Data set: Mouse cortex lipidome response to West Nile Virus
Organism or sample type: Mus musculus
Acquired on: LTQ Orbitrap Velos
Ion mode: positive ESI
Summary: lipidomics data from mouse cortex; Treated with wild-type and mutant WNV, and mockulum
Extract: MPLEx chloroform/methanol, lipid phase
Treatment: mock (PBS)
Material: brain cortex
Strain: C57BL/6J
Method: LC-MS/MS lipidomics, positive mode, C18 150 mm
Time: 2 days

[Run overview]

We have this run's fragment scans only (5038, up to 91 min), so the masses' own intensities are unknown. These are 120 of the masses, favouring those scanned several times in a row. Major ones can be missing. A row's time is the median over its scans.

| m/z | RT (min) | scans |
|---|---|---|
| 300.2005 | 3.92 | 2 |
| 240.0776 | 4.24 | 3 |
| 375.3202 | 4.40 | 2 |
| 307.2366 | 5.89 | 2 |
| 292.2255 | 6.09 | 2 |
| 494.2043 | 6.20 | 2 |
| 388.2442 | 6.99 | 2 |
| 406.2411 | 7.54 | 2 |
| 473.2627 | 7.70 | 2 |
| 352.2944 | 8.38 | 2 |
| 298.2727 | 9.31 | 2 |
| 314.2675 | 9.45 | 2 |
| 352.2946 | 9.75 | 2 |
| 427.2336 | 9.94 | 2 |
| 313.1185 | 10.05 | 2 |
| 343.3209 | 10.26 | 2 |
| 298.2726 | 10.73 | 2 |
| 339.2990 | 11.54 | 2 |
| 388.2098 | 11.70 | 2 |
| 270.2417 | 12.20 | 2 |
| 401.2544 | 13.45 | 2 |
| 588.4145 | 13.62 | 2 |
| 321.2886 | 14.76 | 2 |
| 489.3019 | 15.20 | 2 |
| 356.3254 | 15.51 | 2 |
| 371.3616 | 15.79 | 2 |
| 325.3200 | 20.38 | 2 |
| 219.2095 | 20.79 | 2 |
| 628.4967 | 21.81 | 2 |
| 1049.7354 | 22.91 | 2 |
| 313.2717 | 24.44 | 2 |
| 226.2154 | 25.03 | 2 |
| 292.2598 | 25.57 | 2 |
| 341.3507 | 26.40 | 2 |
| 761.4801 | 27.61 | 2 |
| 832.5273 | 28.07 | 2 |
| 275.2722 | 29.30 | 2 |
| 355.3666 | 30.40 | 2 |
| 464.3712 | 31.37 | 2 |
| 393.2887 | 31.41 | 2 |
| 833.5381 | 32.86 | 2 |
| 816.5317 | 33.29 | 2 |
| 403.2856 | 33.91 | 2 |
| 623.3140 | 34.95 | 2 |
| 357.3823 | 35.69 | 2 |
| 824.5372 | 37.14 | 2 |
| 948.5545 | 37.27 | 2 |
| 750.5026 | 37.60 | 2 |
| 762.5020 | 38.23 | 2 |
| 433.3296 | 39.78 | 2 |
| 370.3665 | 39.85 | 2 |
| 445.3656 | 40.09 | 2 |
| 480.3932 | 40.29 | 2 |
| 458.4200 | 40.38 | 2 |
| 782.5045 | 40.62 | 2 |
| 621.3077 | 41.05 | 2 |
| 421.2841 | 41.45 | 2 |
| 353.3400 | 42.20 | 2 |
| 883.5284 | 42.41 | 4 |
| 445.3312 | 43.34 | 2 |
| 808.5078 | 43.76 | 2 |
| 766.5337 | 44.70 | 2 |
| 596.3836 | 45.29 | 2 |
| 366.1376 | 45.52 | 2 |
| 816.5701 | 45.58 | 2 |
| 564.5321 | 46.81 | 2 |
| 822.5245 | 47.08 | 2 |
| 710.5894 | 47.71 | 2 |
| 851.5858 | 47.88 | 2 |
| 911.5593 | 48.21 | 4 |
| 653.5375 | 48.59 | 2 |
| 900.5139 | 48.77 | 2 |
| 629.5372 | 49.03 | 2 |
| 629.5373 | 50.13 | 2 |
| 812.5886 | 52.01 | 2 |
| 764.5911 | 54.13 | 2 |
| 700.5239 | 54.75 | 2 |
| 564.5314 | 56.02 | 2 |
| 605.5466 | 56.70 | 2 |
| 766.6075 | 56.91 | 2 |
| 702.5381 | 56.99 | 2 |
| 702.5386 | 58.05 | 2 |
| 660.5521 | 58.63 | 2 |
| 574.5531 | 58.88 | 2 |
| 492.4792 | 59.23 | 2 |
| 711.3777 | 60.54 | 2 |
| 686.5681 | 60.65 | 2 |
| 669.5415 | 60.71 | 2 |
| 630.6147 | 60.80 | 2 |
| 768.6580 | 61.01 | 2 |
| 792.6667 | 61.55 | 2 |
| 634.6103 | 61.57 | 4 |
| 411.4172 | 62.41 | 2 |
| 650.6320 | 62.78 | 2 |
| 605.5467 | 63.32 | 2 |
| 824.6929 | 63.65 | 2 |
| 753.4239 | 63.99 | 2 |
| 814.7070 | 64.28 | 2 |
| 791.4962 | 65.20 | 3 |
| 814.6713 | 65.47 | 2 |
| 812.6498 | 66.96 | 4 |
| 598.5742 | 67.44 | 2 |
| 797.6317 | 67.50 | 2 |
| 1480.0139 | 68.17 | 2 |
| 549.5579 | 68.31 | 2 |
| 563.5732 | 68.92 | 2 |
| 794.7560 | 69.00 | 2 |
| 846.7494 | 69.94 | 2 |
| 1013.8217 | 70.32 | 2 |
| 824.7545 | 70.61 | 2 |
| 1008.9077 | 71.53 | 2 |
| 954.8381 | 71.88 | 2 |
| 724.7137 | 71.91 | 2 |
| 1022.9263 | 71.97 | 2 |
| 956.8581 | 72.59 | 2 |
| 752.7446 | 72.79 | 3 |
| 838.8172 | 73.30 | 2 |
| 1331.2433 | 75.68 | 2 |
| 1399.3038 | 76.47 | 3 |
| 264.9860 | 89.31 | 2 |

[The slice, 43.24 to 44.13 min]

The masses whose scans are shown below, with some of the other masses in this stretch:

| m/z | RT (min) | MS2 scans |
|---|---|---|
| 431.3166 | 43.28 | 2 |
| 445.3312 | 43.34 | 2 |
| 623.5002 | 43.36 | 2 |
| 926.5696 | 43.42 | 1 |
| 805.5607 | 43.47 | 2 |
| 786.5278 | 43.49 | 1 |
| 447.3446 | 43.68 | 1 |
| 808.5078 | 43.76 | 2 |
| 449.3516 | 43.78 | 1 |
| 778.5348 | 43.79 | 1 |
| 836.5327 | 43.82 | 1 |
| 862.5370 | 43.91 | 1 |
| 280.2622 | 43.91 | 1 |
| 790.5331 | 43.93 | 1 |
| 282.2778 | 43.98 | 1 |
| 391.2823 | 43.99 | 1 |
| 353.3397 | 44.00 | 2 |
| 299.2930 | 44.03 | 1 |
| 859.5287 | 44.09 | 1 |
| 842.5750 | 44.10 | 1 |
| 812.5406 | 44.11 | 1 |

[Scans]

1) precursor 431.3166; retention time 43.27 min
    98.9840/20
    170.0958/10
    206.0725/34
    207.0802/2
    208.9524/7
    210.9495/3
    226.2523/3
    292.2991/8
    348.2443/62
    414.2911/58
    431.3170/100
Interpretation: Tentative formulas, best first: C27H44ClN2+, score 0.38. Mass differences fit NH3 to 414.2911. Small ions: 170.0958 C12H12N+.

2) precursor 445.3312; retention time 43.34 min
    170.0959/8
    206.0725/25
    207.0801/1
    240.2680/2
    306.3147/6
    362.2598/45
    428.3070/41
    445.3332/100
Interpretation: Tentative formulas, best first: C28H46ClN2+, score 0.58. If right, neutral C28H45ClN2, [M+H]+. Under C28H46ClN2+: fragments: 428.3070 C28H43ClN+, 362.2598 C23H37ClN+, 306.3147 C21H40N+, 240.2680 C16H34N+, 206.0725 C12H13ClN+, 170.0959 C12H12N+. Mass differences fit NH3 to 428.3070.

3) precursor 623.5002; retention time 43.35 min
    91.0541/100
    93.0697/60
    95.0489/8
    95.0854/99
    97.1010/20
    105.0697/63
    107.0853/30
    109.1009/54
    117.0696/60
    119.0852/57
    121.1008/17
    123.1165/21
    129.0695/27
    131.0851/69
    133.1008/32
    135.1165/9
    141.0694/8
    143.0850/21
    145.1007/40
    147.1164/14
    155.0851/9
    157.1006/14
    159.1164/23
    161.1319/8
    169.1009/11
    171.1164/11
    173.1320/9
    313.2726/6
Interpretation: Ion C41H67O4+, likely [M+H-H2O]+ of C41H68O5; structure open. Likely class: Glycerolipids.
Fragment ions: 313.2726 = C19H37O3+ | 173.1320 = C13H17+ | 171.1164 = C13H15+ | 169.1009 = C13H13+ | 161.1319 = C12H17+ | 159.1164 = C12H15+ | 157.1006 = C12H13+ | 155.0851 = C12H11+ | 147.1164 = C11H15+ | 145.1007 = C11H13+ | 143.0850 = C11H11+ | 141.0694 = C11H9+ | 135.1165 = C10H15+ | 133.1008 = C10H13+ | 131.0851 = C10H11+ | 129.0695 = C10H9+ | 123.1165 = C9H15+ | 121.1008 = C9H13+ | 119.0852 = C9H11+ | 117.0696 = C9H9+ | 109.1009 = C8H13+ | 107.0853 = C8H11+ | 105.0697 = C8H9+ | 97.1010 = C7H13+ | 95.0854 = C7H11+ | 95.0489 = C6H7O+ | 93.0697 = C7H9+ | 91.0541 = C7H7+

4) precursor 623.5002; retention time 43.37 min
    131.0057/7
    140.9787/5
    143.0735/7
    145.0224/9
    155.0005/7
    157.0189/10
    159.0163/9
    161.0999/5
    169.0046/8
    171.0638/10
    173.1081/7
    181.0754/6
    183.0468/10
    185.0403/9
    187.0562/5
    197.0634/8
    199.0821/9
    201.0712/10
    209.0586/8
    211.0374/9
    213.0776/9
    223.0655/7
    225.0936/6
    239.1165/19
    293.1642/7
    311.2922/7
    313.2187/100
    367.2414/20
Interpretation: Ion formula C41H67O4+; adduct and structure open. A better scan would help confirm this.

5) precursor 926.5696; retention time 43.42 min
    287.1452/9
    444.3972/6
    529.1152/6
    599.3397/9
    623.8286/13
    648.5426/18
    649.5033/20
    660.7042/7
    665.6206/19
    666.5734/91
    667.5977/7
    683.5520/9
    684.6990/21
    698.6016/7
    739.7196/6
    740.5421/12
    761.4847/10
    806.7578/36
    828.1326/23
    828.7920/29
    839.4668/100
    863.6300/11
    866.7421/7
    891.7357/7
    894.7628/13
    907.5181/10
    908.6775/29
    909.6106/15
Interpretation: Tentative composition C49H85NO13P+.
Fragment ions: 839.4668 = C44H72O13P+ (loss of C5H13N) | 683.5520 = C44H76O3P+ | 667.5977 = C45H79O3+ | 665.6206 = C46H81O2+ | 649.5033 = C39H69O7+

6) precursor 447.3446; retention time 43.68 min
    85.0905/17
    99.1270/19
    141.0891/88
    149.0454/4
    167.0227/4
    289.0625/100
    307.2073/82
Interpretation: Tentative composition C28H47O4+. A better scan would help confirm this. Much of the strong signal is not assigned to this ion.

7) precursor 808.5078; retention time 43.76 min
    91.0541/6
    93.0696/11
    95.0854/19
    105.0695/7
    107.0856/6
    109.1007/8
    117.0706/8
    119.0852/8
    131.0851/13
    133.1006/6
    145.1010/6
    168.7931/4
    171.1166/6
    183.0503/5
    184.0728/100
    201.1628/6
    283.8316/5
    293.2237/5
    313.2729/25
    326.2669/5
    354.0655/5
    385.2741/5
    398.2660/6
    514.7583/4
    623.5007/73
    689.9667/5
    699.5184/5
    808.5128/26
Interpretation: Lipid: PS 38:6 (C44H74NO10P, [M+H]+).
Fragment ions: 808.5128 = C44H75NO10P+ precursor | 699.5184 = C43H71O7+ | 398.2660 = C18H41NO6P+ | 385.2741 = C25H37O3+ | 326.2669 = C19H36NO3+ | 313.2729 = C19H37O3+ | 293.2237 = C15H34O3P+ | 201.1628 = C15H21+ | 183.0503 = C5H11O7+ | 171.1166 = C13H15+ | 145.1010 = C11H13+ | 133.1006 = C10H13+ | 131.0851 = C10H11+ | 119.0852 = C9H11+ | 117.0706 = C9H9+ | 109.1007 = C8H13+ | 107.0856 = C8H11+ | 105.0695 = C8H9+ | 95.0854 = C7H11+ | 93.0696 = C7H9+ | 91.0541 = C7H7+

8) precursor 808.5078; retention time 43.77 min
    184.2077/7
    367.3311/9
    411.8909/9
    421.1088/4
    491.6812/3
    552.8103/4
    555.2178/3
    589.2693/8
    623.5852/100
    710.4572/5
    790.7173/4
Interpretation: Ion formula C44H75NO10P+; adduct and structure open. A better scan would help confirm this. Much of the strong signal is not assigned to this ion.

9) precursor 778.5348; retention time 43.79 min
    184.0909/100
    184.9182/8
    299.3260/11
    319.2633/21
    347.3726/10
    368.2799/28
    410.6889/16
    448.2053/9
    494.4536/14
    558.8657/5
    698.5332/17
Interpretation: Tentative composition C44H77NO8P+. Much of the strong signal is not assigned to this ion.

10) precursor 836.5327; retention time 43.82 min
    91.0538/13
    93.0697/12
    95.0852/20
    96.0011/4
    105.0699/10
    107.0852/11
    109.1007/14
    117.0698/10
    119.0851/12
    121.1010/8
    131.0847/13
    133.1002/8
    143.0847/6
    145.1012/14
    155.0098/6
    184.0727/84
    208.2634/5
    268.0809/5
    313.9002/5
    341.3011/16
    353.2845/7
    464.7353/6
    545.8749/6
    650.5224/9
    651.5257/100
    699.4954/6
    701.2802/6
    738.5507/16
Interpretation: Small ions: 145.1012 C11H13+, 143.0847 C11H11+, 133.1002 C10H13+, 131.0847 C10H11+, 121.1010 C9H13+, 119.0851 C9H11+, 117.0698 C9H9+, 109.1007 C8H13+, 107.0852 C8H11+, 105.0699 C8H9+, 95.0852 C7H11+, 93.0697 C7H9+, 91.0538 C7H7+.

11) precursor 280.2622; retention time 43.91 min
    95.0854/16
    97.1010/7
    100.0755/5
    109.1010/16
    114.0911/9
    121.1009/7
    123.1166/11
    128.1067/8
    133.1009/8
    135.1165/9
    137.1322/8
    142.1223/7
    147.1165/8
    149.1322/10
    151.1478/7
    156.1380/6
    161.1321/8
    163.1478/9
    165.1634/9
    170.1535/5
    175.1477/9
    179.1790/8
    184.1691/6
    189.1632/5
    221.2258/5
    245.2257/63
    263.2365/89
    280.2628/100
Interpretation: Likely the lipid FA 18:2 amide (C18H33NO, [M+H]+).
Fragment ions: 280.2628 = C18H34NO+ precursor | 263.2365 = C18H31O+ (loss of NH3) | 245.2257 = C18H29+ (loss of H2O + NH3) | 221.2258 = C16H29+ (loss of C2H5NO) | 184.1691 = C11H22NO+ (loss of C7H12) | 179.1790 = C13H23+ | 170.1535 = C10H20NO+ | 165.1634 = C12H21+ | 163.1478 = C12H19+ | 156.1380 = C9H18NO+ | 151.1478 = C11H19+ | 149.1322 = C11H17+ | 147.1165 = C11H15+ | 142.1223 = C8H16NO+ | 137.1322 = C10H17+ | 135.1165 = C10H15+ | 133.1009 = C10H13+ | 128.1067 = C7H14NO+ | 123.1166 = C9H15+ | 121.1009 = C9H13+ | 114.0911 = C6H12NO+ | 109.1010 = C8H13+ | 100.0755 = C5H10NO+ | 97.1010 = C7H13+ | 95.0854 = C7H11+

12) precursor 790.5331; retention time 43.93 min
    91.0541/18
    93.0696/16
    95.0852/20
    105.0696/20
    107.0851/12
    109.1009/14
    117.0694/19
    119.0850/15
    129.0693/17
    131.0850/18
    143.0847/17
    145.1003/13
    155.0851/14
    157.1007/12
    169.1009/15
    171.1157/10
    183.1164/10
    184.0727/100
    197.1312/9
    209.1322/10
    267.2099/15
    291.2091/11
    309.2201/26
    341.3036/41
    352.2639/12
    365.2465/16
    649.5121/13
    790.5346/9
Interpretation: Ion formula C45H77NO8P+; adduct and structure open. Likely class: Glycerophospholipids.
Fragment ions: 790.5346 = C45H77NO8P+ precursor | 365.2465 = C25H33O2+ | 352.2639 = C24H34NO+ | 341.3036 = C21H41O3+ | 309.2201 = C22H29O+ | 291.2091 = C22H27+ | 267.2099 = C20H27+ | 209.1322 = C16H17+ | 197.1312 = C15H17+ | 184.0727 = C5H15NO4P+ | 183.1164 = C14H15+ | 171.1157 = C13H15+ | 169.1009 = C13H13+ | 157.1007 = C12H13+ | 155.0851 = C12H11+ | 145.1003 = C11H13+ | 143.0847 = C11H11+ | 131.0850 = C10H11+ | 129.0693 = C10H9+ | 119.0850 = C9H11+ | 117.0694 = C9H9+ | 109.1009 = C8H13+ | 107.0851 = C8H11+ | 105.0696 = C8H9+ | 95.0852 = C7H11+ | 93.0696 = C7H9+ | 91.0541 = C7H7+

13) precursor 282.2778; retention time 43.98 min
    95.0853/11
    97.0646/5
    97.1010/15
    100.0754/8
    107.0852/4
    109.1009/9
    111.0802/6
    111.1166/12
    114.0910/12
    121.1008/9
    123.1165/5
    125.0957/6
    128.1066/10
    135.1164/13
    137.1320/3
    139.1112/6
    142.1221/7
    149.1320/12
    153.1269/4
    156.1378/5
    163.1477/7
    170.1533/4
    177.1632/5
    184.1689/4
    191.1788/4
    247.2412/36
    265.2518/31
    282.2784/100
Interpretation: Tentatively the lipid FA 18:1 amide (C18H35NO, [M+H]+).
Fragment ions: 282.2784 = C18H36NO+ precursor | 265.2518 = C18H33O+ (loss of NH3) | 247.2412 = C18H31+ (loss of H2O + NH3) | 184.1689 = C11H22NO+ (loss of C7H14) | 170.1533 = C10H20NO+ | 156.1378 = C9H18NO+ | 153.1269 = C10H17O+ | 149.1320 = C11H17+ | 142.1221 = C8H16NO+ | 139.1112 = C9H15O+ | 137.1320 = C10H17+ | 135.1164 = C10H15+ | 128.1066 = C7H14NO+ | 125.0957 = C8H13O+ | 123.1165 = C9H15+ | 121.1008 = C9H13+ | 114.0910 = C6H12NO+ | 111.1166 = C8H15+ | 111.0802 = C7H11O+ | 109.1009 = C8H13+ | 107.0852 = C8H11+ | 100.0754 = C5H10NO+ | 97.1010 = C7H13+ | 97.0646 = C6H9O+ | 95.0853 = C7H11+

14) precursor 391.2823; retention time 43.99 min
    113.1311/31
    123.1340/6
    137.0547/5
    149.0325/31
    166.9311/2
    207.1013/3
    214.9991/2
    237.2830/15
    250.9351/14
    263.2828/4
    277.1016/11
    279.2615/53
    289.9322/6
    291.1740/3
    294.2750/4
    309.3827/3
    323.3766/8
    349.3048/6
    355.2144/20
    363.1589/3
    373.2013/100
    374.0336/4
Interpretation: Tentative composition C24H39O4+. A better scan would help confirm this. Much of the strong signal is not assigned to this ion.

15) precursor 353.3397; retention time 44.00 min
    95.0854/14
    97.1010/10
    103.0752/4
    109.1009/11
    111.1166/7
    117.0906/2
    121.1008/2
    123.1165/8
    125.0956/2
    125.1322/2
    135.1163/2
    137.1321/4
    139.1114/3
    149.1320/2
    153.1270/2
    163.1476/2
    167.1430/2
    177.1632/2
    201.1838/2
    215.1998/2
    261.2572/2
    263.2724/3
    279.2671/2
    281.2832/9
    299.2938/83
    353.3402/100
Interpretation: Tentative composition C23H45O2+.
Fragment ions: 353.3402 = C23H45O2+ precursor | 299.2938 = C19H39O2+ (loss of C4H6) | 281.2832 = C19H37O+ (loss of C4H8O) | 137.1321 = C10H17+ | 123.1165 = C9H15+ | 111.1166 = C8H15+ | 109.1009 = C8H13+ | 103.0752 = C5H11O2+ | 97.1010 = C7H13+ | 95.0854 = C7H11+

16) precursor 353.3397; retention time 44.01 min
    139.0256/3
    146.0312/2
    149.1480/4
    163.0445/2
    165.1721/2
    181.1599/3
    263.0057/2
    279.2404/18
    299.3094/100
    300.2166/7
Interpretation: Tentative composition C23H45O2+. A better scan would help confirm this.

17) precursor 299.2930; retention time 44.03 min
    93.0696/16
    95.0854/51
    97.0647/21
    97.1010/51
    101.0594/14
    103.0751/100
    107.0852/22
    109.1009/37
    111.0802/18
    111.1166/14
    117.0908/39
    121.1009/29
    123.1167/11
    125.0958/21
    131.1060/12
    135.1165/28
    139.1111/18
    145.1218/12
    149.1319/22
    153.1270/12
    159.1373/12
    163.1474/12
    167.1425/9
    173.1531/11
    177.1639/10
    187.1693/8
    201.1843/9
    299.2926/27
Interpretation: Ion formula C19H39O2+; adduct and structure open.
Fragment ions: 299.2926 = C19H39O2+ precursor | 201.1843 = C12H25O2+ (loss of C7H14) | 187.1693 = C11H23O2+ | 173.1531 = C10H21O2+ | 163.1474 = C12H19+ | 159.1373 = C9H19O2+ | 153.1270 = C10H17O+ | 149.1319 = C11H17+ | 145.1218 = C8H17O2+ | 139.1111 = C9H15O+ | 135.1165 = C10H15+ | 131.1060 = C7H15O2+ | 125.0958 = C8H13O+ | 123.1167 = C9H15+ | 121.1009 = C9H13+ | 117.0908 = C6H13O2+ | 111.1166 = C8H15+ | 111.0802 = C7H11O+ | 109.1009 = C8H13+ | 107.0852 = C8H11+ | 103.0751 = C5H11O2+ | 101.0594 = C5H9O2+ | 97.1010 = C7H13+ | 97.0647 = C6H9O+ | 95.0854 = C7H11+ | 93.0696 = C7H9+

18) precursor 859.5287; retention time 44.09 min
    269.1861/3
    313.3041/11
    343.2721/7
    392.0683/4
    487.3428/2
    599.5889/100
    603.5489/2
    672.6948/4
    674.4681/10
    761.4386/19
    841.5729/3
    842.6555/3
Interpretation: Tentative composition C45H80O13P+. A better scan would help confirm this. Much of the strong signal is not assigned to this ion.

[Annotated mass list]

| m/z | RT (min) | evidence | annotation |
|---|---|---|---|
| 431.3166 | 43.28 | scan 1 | unassigned |
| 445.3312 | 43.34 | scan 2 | unassigned |
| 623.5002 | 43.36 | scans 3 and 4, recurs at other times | probably C41H68O5 [M+H-H2O]+ (perhaps background, or a peak's tail) |
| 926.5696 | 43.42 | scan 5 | tentatively C49H85NO13P+ |
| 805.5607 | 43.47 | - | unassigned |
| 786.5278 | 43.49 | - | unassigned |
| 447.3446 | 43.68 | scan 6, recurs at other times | tentatively C28H47O4+ (the spectrum may be mixed) (perhaps background, or a peak's tail) |
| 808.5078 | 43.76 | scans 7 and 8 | PS 38:6, C44H74NO10P [M+H]+ |
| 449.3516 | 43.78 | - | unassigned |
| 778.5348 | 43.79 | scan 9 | tentatively C44H77NO8P+ (the spectrum may be mixed) |
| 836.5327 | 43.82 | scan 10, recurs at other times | unassigned (perhaps background, or a peak's tail) |
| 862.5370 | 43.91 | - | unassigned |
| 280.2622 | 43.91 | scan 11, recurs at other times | likely FA 18:2 amide, C18H33NO [M+H]+ (perhaps background, or a peak's tail) |
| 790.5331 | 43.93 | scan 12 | C45H77NO8P+ |
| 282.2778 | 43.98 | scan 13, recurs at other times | tentatively FA 18:1 amide, C18H35NO [M+H]+, usually a lab contaminant (perhaps background, or a peak's tail) |
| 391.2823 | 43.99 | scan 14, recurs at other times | tentatively C24H39O4+ (the spectrum may be mixed) (perhaps background, or a peak's tail) |
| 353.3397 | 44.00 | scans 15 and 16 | tentatively C23H45O2+ |
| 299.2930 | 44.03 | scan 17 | C19H39O2+ |
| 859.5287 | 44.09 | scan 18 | tentatively C45H80O13P+ (the spectrum may be mixed) |
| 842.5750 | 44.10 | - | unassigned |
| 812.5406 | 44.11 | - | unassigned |